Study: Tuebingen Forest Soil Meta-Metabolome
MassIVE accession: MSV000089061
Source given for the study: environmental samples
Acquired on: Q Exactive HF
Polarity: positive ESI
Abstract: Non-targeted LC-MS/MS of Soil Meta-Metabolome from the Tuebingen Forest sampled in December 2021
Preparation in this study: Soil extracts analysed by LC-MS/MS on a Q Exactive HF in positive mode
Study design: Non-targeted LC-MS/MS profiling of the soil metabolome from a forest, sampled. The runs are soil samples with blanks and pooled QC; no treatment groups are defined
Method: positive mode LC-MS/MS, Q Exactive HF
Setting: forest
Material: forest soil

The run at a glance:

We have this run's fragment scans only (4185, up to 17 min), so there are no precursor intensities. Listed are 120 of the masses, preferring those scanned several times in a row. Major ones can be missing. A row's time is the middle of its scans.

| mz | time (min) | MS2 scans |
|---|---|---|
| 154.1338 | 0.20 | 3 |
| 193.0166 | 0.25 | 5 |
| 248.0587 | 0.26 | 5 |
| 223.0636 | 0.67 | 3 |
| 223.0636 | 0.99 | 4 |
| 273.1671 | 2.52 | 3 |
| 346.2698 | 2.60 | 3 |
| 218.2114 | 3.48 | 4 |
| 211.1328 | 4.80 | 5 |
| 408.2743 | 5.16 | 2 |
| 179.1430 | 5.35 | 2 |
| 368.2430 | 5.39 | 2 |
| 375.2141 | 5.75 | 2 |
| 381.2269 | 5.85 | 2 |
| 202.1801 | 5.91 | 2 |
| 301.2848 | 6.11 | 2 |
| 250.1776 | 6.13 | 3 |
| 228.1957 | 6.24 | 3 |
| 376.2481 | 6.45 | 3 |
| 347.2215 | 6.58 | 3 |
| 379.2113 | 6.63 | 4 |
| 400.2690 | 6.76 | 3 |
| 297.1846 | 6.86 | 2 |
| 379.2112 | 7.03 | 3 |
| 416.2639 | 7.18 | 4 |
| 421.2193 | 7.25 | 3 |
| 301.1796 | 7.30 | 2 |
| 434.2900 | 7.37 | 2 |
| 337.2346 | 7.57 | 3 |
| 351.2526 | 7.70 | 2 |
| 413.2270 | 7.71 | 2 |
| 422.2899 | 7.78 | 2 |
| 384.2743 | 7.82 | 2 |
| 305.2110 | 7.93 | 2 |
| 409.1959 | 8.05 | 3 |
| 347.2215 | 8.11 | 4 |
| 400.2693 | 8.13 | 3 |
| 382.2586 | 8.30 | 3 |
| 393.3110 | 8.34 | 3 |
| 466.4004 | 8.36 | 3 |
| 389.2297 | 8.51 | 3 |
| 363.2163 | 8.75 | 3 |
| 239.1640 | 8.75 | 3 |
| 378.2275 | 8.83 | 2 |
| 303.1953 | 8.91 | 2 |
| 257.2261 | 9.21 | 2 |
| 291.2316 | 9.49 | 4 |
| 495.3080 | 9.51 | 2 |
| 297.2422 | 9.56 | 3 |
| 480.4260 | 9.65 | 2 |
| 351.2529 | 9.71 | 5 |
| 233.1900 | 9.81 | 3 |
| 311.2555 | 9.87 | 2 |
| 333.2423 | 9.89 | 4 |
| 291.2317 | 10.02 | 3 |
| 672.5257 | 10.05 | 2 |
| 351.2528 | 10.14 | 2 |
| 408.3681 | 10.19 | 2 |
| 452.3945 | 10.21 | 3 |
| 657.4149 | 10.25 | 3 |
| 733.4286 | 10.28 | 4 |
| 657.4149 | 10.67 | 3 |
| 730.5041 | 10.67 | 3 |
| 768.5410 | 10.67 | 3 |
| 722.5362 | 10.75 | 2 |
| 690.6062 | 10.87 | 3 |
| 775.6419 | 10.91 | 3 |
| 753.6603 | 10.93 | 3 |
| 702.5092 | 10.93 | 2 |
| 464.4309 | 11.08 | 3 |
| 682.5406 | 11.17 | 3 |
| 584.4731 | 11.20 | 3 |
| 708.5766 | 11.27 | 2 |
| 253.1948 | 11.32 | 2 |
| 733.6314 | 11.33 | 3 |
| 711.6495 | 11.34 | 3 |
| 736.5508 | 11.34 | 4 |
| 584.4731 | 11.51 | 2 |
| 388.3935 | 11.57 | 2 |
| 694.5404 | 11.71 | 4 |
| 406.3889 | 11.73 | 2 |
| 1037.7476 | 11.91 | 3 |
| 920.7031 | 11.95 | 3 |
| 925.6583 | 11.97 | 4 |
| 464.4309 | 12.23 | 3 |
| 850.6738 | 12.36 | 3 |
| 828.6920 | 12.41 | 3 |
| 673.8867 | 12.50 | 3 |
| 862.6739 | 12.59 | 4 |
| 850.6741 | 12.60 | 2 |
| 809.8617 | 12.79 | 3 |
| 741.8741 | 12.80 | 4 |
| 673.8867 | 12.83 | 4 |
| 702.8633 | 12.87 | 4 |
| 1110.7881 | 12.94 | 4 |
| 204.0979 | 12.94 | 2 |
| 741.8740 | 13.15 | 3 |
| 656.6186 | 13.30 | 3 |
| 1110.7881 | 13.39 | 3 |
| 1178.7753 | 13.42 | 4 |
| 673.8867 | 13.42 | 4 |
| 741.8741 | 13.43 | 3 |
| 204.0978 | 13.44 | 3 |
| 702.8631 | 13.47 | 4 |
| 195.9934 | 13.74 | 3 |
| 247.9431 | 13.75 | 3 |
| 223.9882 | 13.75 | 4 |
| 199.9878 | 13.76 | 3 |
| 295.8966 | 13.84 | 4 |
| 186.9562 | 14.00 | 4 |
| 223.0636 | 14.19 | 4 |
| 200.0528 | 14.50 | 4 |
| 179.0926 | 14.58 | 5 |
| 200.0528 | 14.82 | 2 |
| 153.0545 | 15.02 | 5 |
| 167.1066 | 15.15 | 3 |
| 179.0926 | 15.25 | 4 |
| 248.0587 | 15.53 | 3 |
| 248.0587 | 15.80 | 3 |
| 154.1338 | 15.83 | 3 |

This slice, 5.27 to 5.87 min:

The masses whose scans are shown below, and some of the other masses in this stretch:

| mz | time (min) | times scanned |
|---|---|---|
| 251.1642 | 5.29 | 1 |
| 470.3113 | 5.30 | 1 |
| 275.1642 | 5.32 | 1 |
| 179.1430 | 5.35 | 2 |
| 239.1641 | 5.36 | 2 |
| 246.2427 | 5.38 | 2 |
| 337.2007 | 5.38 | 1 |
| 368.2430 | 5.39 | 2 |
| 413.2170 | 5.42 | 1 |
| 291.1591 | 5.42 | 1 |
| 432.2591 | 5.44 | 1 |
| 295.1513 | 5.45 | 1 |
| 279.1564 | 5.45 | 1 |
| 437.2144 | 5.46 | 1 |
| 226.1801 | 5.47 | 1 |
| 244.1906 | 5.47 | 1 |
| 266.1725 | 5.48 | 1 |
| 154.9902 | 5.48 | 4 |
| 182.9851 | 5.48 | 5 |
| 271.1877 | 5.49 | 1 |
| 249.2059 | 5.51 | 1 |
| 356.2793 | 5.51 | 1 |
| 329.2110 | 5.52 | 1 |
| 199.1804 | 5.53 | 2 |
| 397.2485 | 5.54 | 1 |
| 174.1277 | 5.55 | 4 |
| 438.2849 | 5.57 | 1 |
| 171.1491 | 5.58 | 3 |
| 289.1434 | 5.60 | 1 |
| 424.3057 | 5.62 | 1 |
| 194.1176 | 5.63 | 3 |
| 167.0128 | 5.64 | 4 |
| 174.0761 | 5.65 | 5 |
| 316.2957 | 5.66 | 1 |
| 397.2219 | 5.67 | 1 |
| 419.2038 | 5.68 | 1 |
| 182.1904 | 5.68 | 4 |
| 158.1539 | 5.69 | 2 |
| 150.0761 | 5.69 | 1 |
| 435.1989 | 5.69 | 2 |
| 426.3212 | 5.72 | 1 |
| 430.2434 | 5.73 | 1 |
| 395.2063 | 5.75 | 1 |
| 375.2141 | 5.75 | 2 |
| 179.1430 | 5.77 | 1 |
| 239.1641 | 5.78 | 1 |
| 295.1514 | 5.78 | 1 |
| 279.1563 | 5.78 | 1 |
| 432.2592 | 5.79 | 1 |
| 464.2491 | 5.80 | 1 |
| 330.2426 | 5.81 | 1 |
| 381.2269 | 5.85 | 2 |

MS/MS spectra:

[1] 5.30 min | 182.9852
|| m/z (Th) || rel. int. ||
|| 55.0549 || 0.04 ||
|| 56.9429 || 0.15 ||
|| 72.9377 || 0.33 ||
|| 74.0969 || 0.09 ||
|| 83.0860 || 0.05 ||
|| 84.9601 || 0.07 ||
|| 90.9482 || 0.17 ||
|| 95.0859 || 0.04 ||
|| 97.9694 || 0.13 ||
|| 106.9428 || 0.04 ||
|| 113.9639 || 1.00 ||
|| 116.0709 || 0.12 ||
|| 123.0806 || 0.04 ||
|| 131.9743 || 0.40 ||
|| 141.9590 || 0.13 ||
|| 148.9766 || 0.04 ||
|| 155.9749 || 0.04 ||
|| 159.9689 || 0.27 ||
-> Likely inorganic or metal-containing ion. Estimated probability 0.80.

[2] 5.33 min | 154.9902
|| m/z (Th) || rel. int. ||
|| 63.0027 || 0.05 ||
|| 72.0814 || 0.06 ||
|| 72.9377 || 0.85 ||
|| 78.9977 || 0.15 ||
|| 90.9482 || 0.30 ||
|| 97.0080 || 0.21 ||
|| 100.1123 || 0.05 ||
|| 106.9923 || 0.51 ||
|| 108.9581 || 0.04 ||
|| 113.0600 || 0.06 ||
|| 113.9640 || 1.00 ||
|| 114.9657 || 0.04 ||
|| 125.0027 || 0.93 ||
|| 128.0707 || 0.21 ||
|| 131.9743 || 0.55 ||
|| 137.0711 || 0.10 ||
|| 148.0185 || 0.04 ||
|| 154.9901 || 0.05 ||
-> Likely iron adduct ion: FeC4H7N2O+. Estimated probability 0.90.

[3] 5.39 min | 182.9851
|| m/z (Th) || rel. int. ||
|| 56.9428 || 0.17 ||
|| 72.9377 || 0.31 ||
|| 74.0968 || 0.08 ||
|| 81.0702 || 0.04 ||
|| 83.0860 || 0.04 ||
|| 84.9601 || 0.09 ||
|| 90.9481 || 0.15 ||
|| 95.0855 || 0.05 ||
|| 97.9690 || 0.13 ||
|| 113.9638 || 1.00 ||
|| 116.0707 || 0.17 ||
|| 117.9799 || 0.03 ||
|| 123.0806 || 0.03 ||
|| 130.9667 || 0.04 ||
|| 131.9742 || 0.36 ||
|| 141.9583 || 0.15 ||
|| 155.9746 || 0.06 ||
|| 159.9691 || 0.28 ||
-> Likely inorganic or metal-containing ion. Estimated probability 0.80.

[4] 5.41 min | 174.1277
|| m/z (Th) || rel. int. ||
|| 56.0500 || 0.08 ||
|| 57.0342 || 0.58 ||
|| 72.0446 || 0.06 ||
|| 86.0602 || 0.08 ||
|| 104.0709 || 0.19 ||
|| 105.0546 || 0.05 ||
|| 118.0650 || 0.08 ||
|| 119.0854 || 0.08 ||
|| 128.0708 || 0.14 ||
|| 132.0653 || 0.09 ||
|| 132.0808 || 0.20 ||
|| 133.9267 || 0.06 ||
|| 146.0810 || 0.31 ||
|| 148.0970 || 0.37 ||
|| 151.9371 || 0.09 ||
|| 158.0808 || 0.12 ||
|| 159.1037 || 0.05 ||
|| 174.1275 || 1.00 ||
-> Ion formula probably C12H16N+. Some main peaks are unassigned, so the spectrum may be mixed.

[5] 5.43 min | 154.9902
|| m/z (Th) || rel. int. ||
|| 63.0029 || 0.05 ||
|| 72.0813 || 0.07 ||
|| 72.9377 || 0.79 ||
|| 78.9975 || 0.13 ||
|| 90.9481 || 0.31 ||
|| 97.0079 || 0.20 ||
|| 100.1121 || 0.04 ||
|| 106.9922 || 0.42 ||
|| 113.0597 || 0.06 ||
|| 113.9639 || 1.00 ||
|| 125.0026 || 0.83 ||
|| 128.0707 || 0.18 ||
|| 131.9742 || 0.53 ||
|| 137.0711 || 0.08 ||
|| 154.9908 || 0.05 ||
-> Likely iron adduct ion: FeC4H7N2O+. Estimated probability 0.90.

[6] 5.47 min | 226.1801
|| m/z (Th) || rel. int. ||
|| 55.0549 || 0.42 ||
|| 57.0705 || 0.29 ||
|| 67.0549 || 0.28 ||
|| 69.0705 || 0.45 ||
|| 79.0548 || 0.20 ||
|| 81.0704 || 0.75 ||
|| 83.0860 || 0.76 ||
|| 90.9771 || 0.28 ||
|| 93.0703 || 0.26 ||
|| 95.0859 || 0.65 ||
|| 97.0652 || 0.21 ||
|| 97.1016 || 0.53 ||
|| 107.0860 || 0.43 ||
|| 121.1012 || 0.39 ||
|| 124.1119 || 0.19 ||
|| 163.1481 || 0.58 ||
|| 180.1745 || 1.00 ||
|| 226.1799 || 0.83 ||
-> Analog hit: FA 13:1;O2 | [M+H-H2O]+ | delta -0.9840 | +HN -O. That gives C13H24NO2+. Reads as O replaced by NH (such as acid to amide). Treat the relationship as a lead only.
Annotated peaks: 226.1799 = C13H24NO2+ (precursor) | 180.1745 = C12H22N+ (CH2O2 lost) | 163.1481 = C12H19+ (CH5NO2 lost) | 124.1119 = C8H14N+ | 107.0860 = C8H11+ | 97.1016 = C7H13+ | 97.0652 = C6H9O+ | 95.0859 = C7H11+ | 93.0703 = C7H9+ | 83.0860 = C6H11+ | 81.0704 = C6H9+ | 79.0548 = C6H7+ | 69.0705 = C5H9+ | 67.0549 = C5H7+ | 57.0705 = C4H9+ | 55.0549 = C4H7+

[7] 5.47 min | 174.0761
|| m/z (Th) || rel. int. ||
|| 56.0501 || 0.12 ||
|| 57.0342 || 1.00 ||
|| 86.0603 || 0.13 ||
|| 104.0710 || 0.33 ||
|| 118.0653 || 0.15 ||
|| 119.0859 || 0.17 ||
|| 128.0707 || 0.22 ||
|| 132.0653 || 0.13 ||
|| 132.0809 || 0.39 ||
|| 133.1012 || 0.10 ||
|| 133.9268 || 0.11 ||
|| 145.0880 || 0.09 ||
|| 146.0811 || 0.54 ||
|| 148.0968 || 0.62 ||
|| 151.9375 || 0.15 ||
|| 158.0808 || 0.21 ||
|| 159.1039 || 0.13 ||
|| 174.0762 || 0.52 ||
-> Ion formula C7H12NO4+; adduct and structure open. Estimated probability 0.98.
Annotated peaks: 174.0762 = C7H12NO4+ (precursor) | 146.0811 = C6H12NO3+ (CO lost) | 132.0653 = C5H10NO3+ (C2H2O lost) | 128.0707 = C6H10NO2+ (CH2O2 lost) | 104.0710 = C4H10NO2+ (C3H2O2 lost) | 86.0603 = C4H8NO+ (C3H4O3 lost) | 57.0342 = C3H5O+ | 56.0501 = C3H6N+

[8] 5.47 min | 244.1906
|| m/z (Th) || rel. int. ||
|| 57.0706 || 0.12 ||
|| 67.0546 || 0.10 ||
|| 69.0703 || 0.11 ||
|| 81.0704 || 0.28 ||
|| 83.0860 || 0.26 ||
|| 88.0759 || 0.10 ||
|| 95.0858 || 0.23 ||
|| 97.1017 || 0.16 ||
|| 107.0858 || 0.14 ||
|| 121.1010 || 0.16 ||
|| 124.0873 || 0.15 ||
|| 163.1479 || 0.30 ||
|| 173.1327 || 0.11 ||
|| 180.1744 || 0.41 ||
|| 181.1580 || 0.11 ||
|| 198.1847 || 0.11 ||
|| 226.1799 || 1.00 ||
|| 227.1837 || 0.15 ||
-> Likely formula C13H25NO3 ([M+H]+, ion C13H26NO3+). Estimated probability 0.95. Likely class: Fatty Acyls.
Annotated peaks: 226.1799 = C13H24NO2+ (H2O lost) | 198.1847 = C12H24NO+ (CH2O2 lost) | 181.1580 = C12H21O+ (CH5NO2 lost) | 180.1744 = C12H22N+ (CH2O2 + H2O lost) | 173.1327 = C13H17+ | 163.1479 = C12H19+ | 107.0858 = C8H11+ | 97.1017 = C7H13+ | 95.0858 = C7H11+ | 88.0759 = C4H10NO+ | 83.0860 = C6H11+ | 81.0704 = C6H9+ | 69.0703 = C5H9+ | 67.0546 = C5H7+ | 57.0706 = C4H9+
Candidates for C13H25NO3 [M+H]+, with the chance of each: 13-amino-13-oxotridecanoic acid, NC(=O)CCCCCCCCCCCC(=O)O (in silico) (0.21) | something else (0.79)

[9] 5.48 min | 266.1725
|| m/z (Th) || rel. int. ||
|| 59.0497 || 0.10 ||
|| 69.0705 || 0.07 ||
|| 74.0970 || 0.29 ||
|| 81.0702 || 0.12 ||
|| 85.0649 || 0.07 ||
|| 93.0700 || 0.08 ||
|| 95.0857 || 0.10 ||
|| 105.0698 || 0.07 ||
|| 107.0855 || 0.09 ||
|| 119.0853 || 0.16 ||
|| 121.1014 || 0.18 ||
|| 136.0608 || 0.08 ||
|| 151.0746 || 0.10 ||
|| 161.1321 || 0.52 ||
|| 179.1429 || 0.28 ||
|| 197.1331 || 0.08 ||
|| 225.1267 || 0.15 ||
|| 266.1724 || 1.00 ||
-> Appears at about the same time as scan 8, and together they fit one molecule, C13H25NO3, as [M+H]+ there and [M+Na]+ here. The ion is then C13H25NNaO3+.
Annotated peaks: 266.1724 = C13H25NNaO3+ (precursor) | 179.1429 = C12H19O+ | 161.1321 = C12H17+ | 119.0853 = C9H11+ | 107.0855 = C8H11+ | 105.0698 = C8H9+ | 95.0857 = C7H11+ | 93.0700 = C7H9+ | 85.0649 = C5H9O+ | 81.0702 = C6H9+ | 74.0970 = C4H12N+ | 69.0705 = C5H9+ | 59.0497 = C3H7O+

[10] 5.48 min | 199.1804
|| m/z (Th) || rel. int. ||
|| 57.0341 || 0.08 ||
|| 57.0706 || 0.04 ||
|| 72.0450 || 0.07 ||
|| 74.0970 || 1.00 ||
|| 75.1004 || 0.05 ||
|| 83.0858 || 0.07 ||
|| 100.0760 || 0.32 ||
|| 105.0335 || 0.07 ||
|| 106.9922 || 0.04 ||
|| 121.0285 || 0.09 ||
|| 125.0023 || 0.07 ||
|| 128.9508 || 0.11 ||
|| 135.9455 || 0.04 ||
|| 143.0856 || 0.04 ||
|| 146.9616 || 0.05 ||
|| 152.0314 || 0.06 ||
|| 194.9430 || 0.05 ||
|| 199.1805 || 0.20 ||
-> Likely formula C11H22N2O ([M+H]+, ion C11H23N2O+). Estimated probability 0.95.
Annotated peaks: 199.1805 = C11H23N2O+ (precursor) | 100.0760 = C5H10NO+ (C6H13N lost) | 83.0858 = C6H11+ | 74.0970 = C4H12N+ | 72.0450 = C3H6NO+ | 57.0706 = C4H9+ | 57.0341 = C3H5O+
Candidates for C11H22N2O [M+H]+, with the chance of each: 3-cyclohexyl-1,1-diethylurea, CCN(CC)C(=O)NC1CCCCC1 (0.45) | something else (0.55)

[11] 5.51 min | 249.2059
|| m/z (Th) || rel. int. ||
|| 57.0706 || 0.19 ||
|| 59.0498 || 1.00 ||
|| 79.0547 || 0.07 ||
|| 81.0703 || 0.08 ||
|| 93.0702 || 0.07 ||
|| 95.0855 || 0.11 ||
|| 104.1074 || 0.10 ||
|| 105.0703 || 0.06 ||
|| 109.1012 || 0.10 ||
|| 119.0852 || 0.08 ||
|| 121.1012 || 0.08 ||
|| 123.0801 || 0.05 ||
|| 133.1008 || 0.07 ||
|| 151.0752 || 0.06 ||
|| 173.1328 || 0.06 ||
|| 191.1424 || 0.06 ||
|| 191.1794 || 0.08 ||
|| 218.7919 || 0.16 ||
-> Likely formula C13H28O4 ([M+H]+, ion C13H29O4+). Estimated probability 0.95. Likely class: Organooxygen compounds.
Annotated peaks: 123.0801 = C8H11O+ | 119.0852 = C9H11+ | 109.1012 = C8H13+ | 105.0703 = C8H9+ | 95.0855 = C7H11+ | 93.0702 = C7H9+ | 81.0703 = C6H9+ | 79.0547 = C6H7+ | 59.0498 = C3H7O+ | 57.0706 = C4H9+

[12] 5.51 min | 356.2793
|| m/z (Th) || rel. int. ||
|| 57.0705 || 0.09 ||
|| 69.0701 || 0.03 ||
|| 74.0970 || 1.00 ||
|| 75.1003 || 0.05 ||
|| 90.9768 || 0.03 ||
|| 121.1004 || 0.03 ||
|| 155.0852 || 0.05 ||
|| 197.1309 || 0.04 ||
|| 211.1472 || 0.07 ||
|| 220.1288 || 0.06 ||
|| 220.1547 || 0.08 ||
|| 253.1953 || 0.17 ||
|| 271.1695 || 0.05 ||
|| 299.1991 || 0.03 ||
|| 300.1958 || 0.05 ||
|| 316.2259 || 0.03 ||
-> Ion formula C20H38NO4+; adduct and structure open. Estimated probability 0.96.
Annotated peaks: 253.1953 = C19H25+ | 220.1547 = C10H22NO4+ | 155.0852 = C12H11+ | 74.0970 = C4H12N+ | 57.0705 = C4H9+

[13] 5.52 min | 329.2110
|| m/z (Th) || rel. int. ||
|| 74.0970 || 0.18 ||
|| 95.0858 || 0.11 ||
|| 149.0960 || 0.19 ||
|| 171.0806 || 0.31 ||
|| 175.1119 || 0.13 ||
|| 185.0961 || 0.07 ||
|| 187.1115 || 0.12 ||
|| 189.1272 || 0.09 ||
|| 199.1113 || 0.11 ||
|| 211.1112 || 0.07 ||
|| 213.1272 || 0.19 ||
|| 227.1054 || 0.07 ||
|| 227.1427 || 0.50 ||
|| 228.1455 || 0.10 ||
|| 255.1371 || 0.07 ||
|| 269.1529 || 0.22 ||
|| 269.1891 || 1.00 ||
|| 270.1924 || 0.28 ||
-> Ion formula C21H29O3+; adduct and structure open.

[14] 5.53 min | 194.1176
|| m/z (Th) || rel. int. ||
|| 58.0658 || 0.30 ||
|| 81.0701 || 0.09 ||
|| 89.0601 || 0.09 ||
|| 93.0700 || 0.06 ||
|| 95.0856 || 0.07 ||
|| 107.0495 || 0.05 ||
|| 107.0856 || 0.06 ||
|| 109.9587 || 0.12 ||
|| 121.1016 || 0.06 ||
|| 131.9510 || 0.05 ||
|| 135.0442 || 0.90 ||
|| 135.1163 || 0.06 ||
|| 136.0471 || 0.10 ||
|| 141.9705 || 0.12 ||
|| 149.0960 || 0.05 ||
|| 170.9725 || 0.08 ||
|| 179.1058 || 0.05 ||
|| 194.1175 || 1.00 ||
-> Ion formula C11H16NO2+; adduct and structure open. Estimated probability 0.96.
Annotated peaks: 194.1175 = C11H16NO2+ (precursor) | 149.0960 = C10H13O+ (CH3NO lost) | 135.1163 = C10H15+ (CHNO2 lost) | 135.0442 = C8H7O2+ (C3H9N lost) | 107.0856 = C8H11+ (C3H5NO2 lost) | 107.0495 = C7H7O+ (C4H9NO lost) | 95.0856 = C7H11+ (C4H5NO2 lost) | 93.0700 = C7H9+ | 81.0701 = C6H9+ | 58.0658 = C3H8N+

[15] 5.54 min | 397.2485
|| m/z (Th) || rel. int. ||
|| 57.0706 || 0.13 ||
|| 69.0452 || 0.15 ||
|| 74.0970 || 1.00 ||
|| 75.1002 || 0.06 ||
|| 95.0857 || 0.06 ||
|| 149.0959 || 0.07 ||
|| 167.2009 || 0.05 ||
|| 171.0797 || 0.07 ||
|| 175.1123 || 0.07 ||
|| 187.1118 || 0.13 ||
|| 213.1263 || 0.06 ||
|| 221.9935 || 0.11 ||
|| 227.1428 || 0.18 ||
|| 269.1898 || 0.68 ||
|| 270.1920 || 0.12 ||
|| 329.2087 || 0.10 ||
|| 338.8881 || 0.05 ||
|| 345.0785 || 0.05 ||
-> Ion formula probably C24H33N2O3+. Estimated probability 0.60.
Annotated peaks: 269.1898 = C19H25O+ | 227.1428 = C16H19O+ | 187.1118 = C13H15O+ | 175.1123 = C12H15O+ | 171.0797 = C12H11O+ | 149.0959 = C10H13O+ | 95.0857 = C7H11+ | 74.0970 = C4H12N+ | 69.0452 = C3H5N2+ | 57.0706 = C4H9+

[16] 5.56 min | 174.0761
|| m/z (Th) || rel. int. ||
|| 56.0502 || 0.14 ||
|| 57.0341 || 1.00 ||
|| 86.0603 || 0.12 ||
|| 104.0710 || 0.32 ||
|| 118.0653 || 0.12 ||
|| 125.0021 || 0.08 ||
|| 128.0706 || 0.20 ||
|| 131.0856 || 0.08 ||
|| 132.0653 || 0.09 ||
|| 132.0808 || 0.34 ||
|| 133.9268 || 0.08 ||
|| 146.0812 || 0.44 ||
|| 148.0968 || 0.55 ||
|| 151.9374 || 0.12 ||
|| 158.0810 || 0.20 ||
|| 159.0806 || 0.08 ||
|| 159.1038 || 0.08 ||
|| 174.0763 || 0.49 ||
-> Ion formula C7H12NO4+; adduct and structure open. Estimated probability 0.98.
Annotated peaks: 174.0763 = C7H12NO4+ (precursor) | 146.0812 = C6H12NO3+ (CO lost) | 132.0653 = C5H10NO3+ (C2H2O lost) | 128.0706 = C6H10NO2+ (CH2O2 lost) | 104.0710 = C4H10NO2+ (C3H2O2 lost) | 86.0603 = C4H8NO+ (C3H4O3 lost) | 57.0341 = C3H5O+ | 56.0502 = C3H6N+

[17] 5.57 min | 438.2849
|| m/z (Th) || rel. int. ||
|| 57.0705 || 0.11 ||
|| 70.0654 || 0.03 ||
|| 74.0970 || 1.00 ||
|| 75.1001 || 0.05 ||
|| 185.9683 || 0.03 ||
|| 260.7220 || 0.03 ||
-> By mass alone: 74.0970 C4H12N+. Formula candidates: C24H40NO6+ 0.59. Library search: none.

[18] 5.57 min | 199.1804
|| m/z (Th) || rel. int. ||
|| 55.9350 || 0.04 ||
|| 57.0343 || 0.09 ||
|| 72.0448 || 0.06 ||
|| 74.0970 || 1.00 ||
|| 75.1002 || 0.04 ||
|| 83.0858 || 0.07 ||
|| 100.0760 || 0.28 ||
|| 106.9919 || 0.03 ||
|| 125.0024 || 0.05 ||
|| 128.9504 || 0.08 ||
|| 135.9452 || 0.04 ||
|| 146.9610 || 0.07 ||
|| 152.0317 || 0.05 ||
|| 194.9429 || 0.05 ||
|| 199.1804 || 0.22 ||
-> Likely formula C11H22N2O ([M+H]+, ion C11H23N2O+). Estimated probability 0.96. Likely class: Organic carbonic acids and derivatives.
Annotated peaks: 199.1804 = C11H23N2O+ (precursor) | 100.0760 = C5H10NO+ (C6H13N lost) | 83.0858 = C6H11+ | 74.0970 = C4H12N+ | 72.0448 = C3H6NO+ | 57.0343 = C3H5O+
Candidates for C11H22N2O [M+H]+, with the chance of each: 3-cyclohexyl-1,1-diethylurea, CCN(CC)C(=O)NC1CCCCC1 (0.45) | something else (0.55)

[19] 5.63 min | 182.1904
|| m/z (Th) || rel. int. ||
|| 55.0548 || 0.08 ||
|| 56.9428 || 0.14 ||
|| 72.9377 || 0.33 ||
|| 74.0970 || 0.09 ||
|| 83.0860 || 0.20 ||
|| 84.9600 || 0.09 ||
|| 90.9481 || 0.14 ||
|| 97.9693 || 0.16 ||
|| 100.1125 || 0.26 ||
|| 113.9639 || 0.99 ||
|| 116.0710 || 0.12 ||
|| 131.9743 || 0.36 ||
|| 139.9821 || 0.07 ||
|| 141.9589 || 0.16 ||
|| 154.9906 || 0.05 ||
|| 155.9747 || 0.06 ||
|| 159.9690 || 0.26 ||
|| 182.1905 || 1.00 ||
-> Ion formula probably C12H24N+. Some main peaks are unassigned, so the spectrum may be mixed.

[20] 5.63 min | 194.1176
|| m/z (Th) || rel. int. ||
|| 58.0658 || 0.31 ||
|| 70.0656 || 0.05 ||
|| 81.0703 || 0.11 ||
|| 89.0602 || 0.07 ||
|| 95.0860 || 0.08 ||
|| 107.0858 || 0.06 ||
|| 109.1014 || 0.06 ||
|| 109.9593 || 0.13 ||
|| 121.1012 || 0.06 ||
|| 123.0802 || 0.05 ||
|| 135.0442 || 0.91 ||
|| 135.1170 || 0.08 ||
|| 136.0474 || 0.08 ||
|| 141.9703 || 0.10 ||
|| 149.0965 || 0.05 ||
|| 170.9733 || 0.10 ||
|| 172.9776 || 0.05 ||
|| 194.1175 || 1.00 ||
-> Ion formula C11H16NO2+; adduct and structure open. Estimated probability 0.99.
Annotated peaks: 194.1175 = C11H16NO2+ (precursor) | 149.0965 = C10H13O+ (CH3NO lost) | 135.1170 = C10H15+ (CHNO2 lost) | 135.0442 = C8H7O2+ (C3H9N lost) | 123.0802 = C8H11O+ (C3H5NO lost) | 109.1014 = C8H13+ (C3H3NO2 lost) | 107.0858 = C8H11+ (C3H5NO2 lost) | 95.0860 = C7H11+ (C4H5NO2 lost) | 81.0703 = C6H9+ | 70.0656 = C4H8N+ | 58.0658 = C3H8N+
Candidates, with the chance of each: (4-carboxyphenyl)methyl-trimethylazanium, C[N+](C)(C)Cc1ccc(C(=O)O)cc1 as [M]+ (0.16) | 1,3-Benzodioxolylbutanamine, CCC(N)Cc1ccc2c(c1)OCO2 as [M+H]+ (0.03) | something else (0.81)

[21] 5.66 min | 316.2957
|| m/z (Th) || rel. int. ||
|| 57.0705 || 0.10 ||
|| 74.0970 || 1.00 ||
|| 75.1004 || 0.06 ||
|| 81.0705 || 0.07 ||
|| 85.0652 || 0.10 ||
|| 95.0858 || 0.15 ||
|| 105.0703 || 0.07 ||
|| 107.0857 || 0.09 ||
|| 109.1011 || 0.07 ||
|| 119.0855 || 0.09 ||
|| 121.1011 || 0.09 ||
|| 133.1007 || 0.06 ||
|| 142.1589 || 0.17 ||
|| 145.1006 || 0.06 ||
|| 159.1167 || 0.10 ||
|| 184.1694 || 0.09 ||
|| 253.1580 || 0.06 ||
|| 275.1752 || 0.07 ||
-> By mass alone: 142.1589 C9H20N+, 109.1011 C8H13+, 107.0857 C8H11+, 105.0703 C8H9+, 95.0858 C7H11+, 85.0652 C5H9O+. No confident formula. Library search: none.

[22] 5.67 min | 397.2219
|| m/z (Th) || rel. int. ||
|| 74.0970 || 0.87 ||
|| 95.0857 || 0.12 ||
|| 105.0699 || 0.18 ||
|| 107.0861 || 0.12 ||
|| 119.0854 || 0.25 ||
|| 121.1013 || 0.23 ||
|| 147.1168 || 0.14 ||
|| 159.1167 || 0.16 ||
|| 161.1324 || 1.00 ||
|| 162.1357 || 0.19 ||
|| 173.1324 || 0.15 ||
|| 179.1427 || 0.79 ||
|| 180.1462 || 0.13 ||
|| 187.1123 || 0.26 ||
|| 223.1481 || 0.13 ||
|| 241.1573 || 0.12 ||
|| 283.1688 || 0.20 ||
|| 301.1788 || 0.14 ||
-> Likely formula C21H32O7 ([M+H]+, ion C21H33O7+). Estimated probability 0.75.
Annotated peaks: 283.1688 = C19H23O2+ | 187.1123 = C13H15O+ | 179.1427 = C12H19O+ | 173.1324 = C13H17+ | 161.1324 = C12H17+ | 159.1167 = C12H15+ | 147.1168 = C11H15+ | 119.0854 = C9H11+ | 107.0861 = C8H11+ | 105.0699 = C8H9+ | 95.0857 = C7H11+

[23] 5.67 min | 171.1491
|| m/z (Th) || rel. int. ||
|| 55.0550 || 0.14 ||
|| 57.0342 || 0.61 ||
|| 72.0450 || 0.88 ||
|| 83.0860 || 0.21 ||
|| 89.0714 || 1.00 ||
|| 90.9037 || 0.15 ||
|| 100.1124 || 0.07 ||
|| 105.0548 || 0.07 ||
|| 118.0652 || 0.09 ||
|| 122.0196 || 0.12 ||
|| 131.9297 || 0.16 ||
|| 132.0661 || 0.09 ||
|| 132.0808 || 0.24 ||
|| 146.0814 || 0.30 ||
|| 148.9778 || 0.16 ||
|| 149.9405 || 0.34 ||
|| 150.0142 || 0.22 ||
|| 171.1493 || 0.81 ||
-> Likely formula C9H18N2O ([M+H]+, ion C9H19N2O+). Estimated probability 0.72.
Annotated peaks: 171.1493 = C9H19N2O+ (precursor) | 100.1124 = C6H14N+ (C3H5NO lost) | 89.0714 = C3H9N2O+ (C6H10 lost) | 83.0860 = C6H11+ (C3H8N2O lost) | 72.0450 = C3H6NO+ (C6H13N lost) | 57.0342 = C3H5O+ | 55.0550 = C4H7+

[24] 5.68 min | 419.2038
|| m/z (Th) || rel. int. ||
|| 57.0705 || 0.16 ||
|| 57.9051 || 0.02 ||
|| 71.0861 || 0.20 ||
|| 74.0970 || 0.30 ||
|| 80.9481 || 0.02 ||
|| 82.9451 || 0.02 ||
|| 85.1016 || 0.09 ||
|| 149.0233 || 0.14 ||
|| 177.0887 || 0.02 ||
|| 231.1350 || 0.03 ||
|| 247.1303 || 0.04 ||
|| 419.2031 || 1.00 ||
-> Comes out with scan 22, and the two masses fit one molecule, C21H32O7, as [M+H]+ there and [M+Na]+ here. That would make the ion C21H32NaO7+.
Annotated peaks: 419.2031 = C21H32NaO7+ (precursor) | 247.1303 = C13H20NaO3+ | 231.1350 = C13H20NaO2+ | 177.0887 = C9H14NaO2+ | 149.0233 = C8H5O3+ | 85.1016 = C6H13+ | 71.0861 = C5H11+ | 57.0705 = C4H9+

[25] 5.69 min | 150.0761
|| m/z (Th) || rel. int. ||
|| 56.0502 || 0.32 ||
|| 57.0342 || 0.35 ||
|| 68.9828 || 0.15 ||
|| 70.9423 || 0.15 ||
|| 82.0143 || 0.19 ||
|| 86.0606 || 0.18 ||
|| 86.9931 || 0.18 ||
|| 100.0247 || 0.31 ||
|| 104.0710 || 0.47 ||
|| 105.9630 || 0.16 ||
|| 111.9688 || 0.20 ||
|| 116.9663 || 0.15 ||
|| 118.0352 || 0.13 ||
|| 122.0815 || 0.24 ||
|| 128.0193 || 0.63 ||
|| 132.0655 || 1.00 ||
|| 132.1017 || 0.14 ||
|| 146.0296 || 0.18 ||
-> Likely formula C5H11NO4 ([M+H]+, ion C5H12NO4+). Estimated probability 0.94.
Annotated peaks: 132.0655 = C5H10NO3+ (H2O lost) | 122.0815 = C4H12NO3+ (CO lost) | 104.0710 = C4H10NO2+ (CH2O2 lost) | 86.0606 = C4H8NO+ (CH2O2 + H2O lost) | 57.0342 = C3H5O+ (C2H7NO3 lost) | 56.0502 = C3H6N+ (C2H6O4 lost)

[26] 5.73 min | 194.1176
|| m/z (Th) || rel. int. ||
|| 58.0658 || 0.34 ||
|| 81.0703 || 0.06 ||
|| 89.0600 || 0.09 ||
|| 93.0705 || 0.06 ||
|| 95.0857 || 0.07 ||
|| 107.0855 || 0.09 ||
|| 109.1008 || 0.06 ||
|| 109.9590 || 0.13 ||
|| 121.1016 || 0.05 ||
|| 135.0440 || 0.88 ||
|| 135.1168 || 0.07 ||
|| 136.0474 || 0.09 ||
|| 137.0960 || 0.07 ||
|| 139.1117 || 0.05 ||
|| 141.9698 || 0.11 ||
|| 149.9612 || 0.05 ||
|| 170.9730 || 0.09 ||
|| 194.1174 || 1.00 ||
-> Ion formula C11H16NO2+; adduct and structure open. Estimated probability 0.96.
Annotated peaks: 194.1174 = C11H16NO2+ (precursor) | 139.1117 = C9H15O+ (C2HNO lost) | 137.0960 = C9H13O+ (C2H3NO lost) | 135.1168 = C10H15+ (CHNO2 lost) | 135.0440 = C8H7O2+ (C3H9N lost) | 109.1008 = C8H13+ (C3H3NO2 lost) | 107.0855 = C8H11+ (C3H5NO2 lost) | 95.0857 = C7H11+ (C4H5NO2 lost) | 93.0705 = C7H9+ | 81.0703 = C6H9+ | 58.0658 = C3H8N+

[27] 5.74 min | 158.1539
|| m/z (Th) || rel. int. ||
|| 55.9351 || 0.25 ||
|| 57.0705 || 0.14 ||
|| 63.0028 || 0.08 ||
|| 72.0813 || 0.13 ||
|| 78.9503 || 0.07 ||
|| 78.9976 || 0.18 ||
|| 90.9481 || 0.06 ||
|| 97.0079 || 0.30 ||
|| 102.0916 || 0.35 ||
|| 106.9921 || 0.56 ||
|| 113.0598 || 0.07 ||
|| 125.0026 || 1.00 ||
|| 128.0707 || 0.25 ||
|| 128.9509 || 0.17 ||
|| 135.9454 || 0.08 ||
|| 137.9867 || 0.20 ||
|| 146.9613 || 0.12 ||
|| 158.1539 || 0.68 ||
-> Ion formula probably C9H20NO+. Some main peaks are unassigned, so the spectrum may be mixed.

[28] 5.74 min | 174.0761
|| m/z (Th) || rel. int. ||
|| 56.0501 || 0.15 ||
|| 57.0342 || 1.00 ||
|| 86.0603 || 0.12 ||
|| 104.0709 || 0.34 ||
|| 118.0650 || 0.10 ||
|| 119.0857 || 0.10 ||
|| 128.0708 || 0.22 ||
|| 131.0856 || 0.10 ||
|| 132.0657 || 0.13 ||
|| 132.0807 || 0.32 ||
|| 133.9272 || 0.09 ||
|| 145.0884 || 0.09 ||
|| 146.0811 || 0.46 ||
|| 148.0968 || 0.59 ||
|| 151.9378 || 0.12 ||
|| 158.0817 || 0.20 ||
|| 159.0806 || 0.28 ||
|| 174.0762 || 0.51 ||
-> Ion formula C7H12NO4+; adduct and structure open. Estimated probability 0.98.
Annotated peaks: 174.0762 = C7H12NO4+ (precursor) | 146.0811 = C6H12NO3+ (CO lost) | 132.0657 = C5H10NO3+ (C2H2O lost) | 128.0708 = C6H10NO2+ (CH2O2 lost) | 104.0709 = C4H10NO2+ (C3H2O2 lost) | 86.0603 = C4H8NO+ (C3H4O3 lost) | 57.0342 = C3H5O+ | 56.0501 = C3H6N+

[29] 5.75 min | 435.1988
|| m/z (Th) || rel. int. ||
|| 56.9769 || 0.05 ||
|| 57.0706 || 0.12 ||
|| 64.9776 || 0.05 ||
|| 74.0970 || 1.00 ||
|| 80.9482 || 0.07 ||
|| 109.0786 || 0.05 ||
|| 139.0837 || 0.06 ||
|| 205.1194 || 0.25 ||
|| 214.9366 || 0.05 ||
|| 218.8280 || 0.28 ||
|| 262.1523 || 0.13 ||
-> Ion formula probably C21H32NaO8+. This ion alone may not settle the call. Some main peaks are unassigned, so the spectrum may be mixed.

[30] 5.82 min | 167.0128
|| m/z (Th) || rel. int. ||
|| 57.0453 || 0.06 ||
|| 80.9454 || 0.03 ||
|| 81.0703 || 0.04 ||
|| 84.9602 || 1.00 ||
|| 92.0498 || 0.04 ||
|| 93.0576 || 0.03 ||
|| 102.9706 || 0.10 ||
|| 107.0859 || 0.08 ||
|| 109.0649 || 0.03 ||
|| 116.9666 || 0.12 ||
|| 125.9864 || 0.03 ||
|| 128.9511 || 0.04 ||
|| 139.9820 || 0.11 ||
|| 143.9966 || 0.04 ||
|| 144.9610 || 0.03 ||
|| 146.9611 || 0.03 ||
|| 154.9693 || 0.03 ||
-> Likely inorganic or metal-containing ion. Estimated probability 0.80.

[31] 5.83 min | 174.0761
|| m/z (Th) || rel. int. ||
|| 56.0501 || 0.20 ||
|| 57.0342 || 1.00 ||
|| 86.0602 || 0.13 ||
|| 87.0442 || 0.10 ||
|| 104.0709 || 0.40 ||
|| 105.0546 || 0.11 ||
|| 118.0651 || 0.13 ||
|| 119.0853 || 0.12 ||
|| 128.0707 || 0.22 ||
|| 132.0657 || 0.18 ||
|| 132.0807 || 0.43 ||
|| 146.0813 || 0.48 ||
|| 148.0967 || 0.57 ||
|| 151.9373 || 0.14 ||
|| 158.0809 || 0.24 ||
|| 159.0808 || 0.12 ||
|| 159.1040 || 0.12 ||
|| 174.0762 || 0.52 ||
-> Ion formula C7H12NO4+; adduct and structure open. Estimated probability 0.98.
Annotated peaks: 174.0762 = C7H12NO4+ (precursor) | 146.0813 = C6H12NO3+ (CO lost) | 132.0657 = C5H10NO3+ (C2H2O lost) | 128.0707 = C6H10NO2+ (CH2O2 lost) | 105.0546 = C4H9O3+ (C3H3NO lost) | 104.0709 = C4H10NO2+ (C3H2O2 lost) | 87.0442 = C4H7O2+ (C3H5NO2 lost) | 86.0602 = C4H8NO+ (C3H4O3 lost) | 57.0342 = C3H5O+ | 56.0501 = C3H6N+

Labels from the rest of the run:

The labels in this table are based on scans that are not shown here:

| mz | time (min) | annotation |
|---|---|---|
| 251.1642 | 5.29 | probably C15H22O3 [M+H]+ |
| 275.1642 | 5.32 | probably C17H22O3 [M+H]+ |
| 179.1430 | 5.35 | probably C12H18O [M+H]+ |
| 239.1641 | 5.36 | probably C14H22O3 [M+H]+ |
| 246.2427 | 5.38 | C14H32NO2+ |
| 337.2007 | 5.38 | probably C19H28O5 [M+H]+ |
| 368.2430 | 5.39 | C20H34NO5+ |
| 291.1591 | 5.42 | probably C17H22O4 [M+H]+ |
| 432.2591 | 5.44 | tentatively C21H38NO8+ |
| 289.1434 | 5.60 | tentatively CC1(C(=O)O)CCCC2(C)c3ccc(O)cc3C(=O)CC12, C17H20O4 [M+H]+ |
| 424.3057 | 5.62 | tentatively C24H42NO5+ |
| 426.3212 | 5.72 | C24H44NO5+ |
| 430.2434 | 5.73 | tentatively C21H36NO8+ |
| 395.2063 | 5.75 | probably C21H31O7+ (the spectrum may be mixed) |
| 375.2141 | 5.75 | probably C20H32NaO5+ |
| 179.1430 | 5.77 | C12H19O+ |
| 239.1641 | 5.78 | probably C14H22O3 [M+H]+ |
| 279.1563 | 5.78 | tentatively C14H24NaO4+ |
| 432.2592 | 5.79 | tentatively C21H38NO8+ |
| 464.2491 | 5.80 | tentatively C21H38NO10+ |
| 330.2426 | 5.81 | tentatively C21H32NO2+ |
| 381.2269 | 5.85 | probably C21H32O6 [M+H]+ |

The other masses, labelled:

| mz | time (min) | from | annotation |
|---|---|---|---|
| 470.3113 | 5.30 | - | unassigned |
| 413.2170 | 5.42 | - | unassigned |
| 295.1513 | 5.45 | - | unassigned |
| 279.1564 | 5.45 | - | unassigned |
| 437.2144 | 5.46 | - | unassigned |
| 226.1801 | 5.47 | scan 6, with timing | probably [M+H-H2O]+ of the molecule that gives 244.1906 (C13H25NO3) |
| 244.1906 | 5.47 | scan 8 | probably C13H25NO3 [M+H]+ |
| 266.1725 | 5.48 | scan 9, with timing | probably [M+Na]+ of the molecule that gives 244.1906 (C13H25NO3) |
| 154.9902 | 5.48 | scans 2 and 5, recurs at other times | probably an iron adduct ion (perhaps background, or a peak's tail) |
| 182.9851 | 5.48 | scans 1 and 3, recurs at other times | probably an inorganic or metal-containing ion (perhaps background, or a peak's tail) |
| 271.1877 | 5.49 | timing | probably [M+Na]+ of the molecule that gives 249.2059 (C13H28O4) |
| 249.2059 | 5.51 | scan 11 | probably C13H28O4 [M+H]+ |
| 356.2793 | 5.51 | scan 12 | C20H38NO4+ |
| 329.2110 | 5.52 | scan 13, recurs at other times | probably C21H29O3+ (perhaps background, or a peak's tail) |
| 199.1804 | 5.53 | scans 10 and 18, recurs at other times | probably C11H22N2O [M+H]+ (perhaps background, or a peak's tail) |
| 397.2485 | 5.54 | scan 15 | tentatively C24H33N2O3+ |
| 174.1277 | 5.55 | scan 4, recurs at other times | tentatively C12H16N+ (the spectrum may be mixed) (perhaps background, or a peak's tail) |
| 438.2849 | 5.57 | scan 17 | unassigned |
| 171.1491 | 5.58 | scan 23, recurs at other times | probably C9H18N2O [M+H]+ (perhaps background, or a peak's tail) |
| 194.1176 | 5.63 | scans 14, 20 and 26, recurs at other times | C11H16NO2+ (perhaps background, or a peak's tail) |
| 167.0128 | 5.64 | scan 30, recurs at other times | probably an inorganic or metal-containing ion (perhaps background, or a peak's tail) |
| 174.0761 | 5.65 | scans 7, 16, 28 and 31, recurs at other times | C7H12NO4+ (perhaps background, or a peak's tail) |
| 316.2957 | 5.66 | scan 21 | unassigned |
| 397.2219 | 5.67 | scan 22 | probably C21H32O7 [M+H]+ |
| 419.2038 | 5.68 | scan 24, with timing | probably [M+Na]+ of the molecule that gives 397.2219 (C21H32O7) |
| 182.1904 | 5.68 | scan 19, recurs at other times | tentatively C12H24N+ (the spectrum may be mixed) (perhaps background, or a peak's tail) |
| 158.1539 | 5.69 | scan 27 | tentatively C9H20NO+ (the spectrum may be mixed) |
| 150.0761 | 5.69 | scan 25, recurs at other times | probably C5H11NO4 [M+H]+ (perhaps background, or a peak's tail) |
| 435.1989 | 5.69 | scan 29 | tentatively C21H32NaO8+ (the spectrum may be mixed) |
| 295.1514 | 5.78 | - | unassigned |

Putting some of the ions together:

- At 5.47 min, 3 masses probably come from one molecule, C13H25NO3: 244.1906 [M+H]+, 266.1725 [M+Na]+ and 226.1801 [M+H-H2O]+.
- At 5.51 min, 2 masses probably come from one molecule, C13H28O4: 249.2059 [M+H]+ and 271.1877 [M+Na]+.
- At 5.67 min, 2 masses probably come from one molecule, C21H32O7: 397.2219 [M+H]+ and 419.2038 [M+Na]+.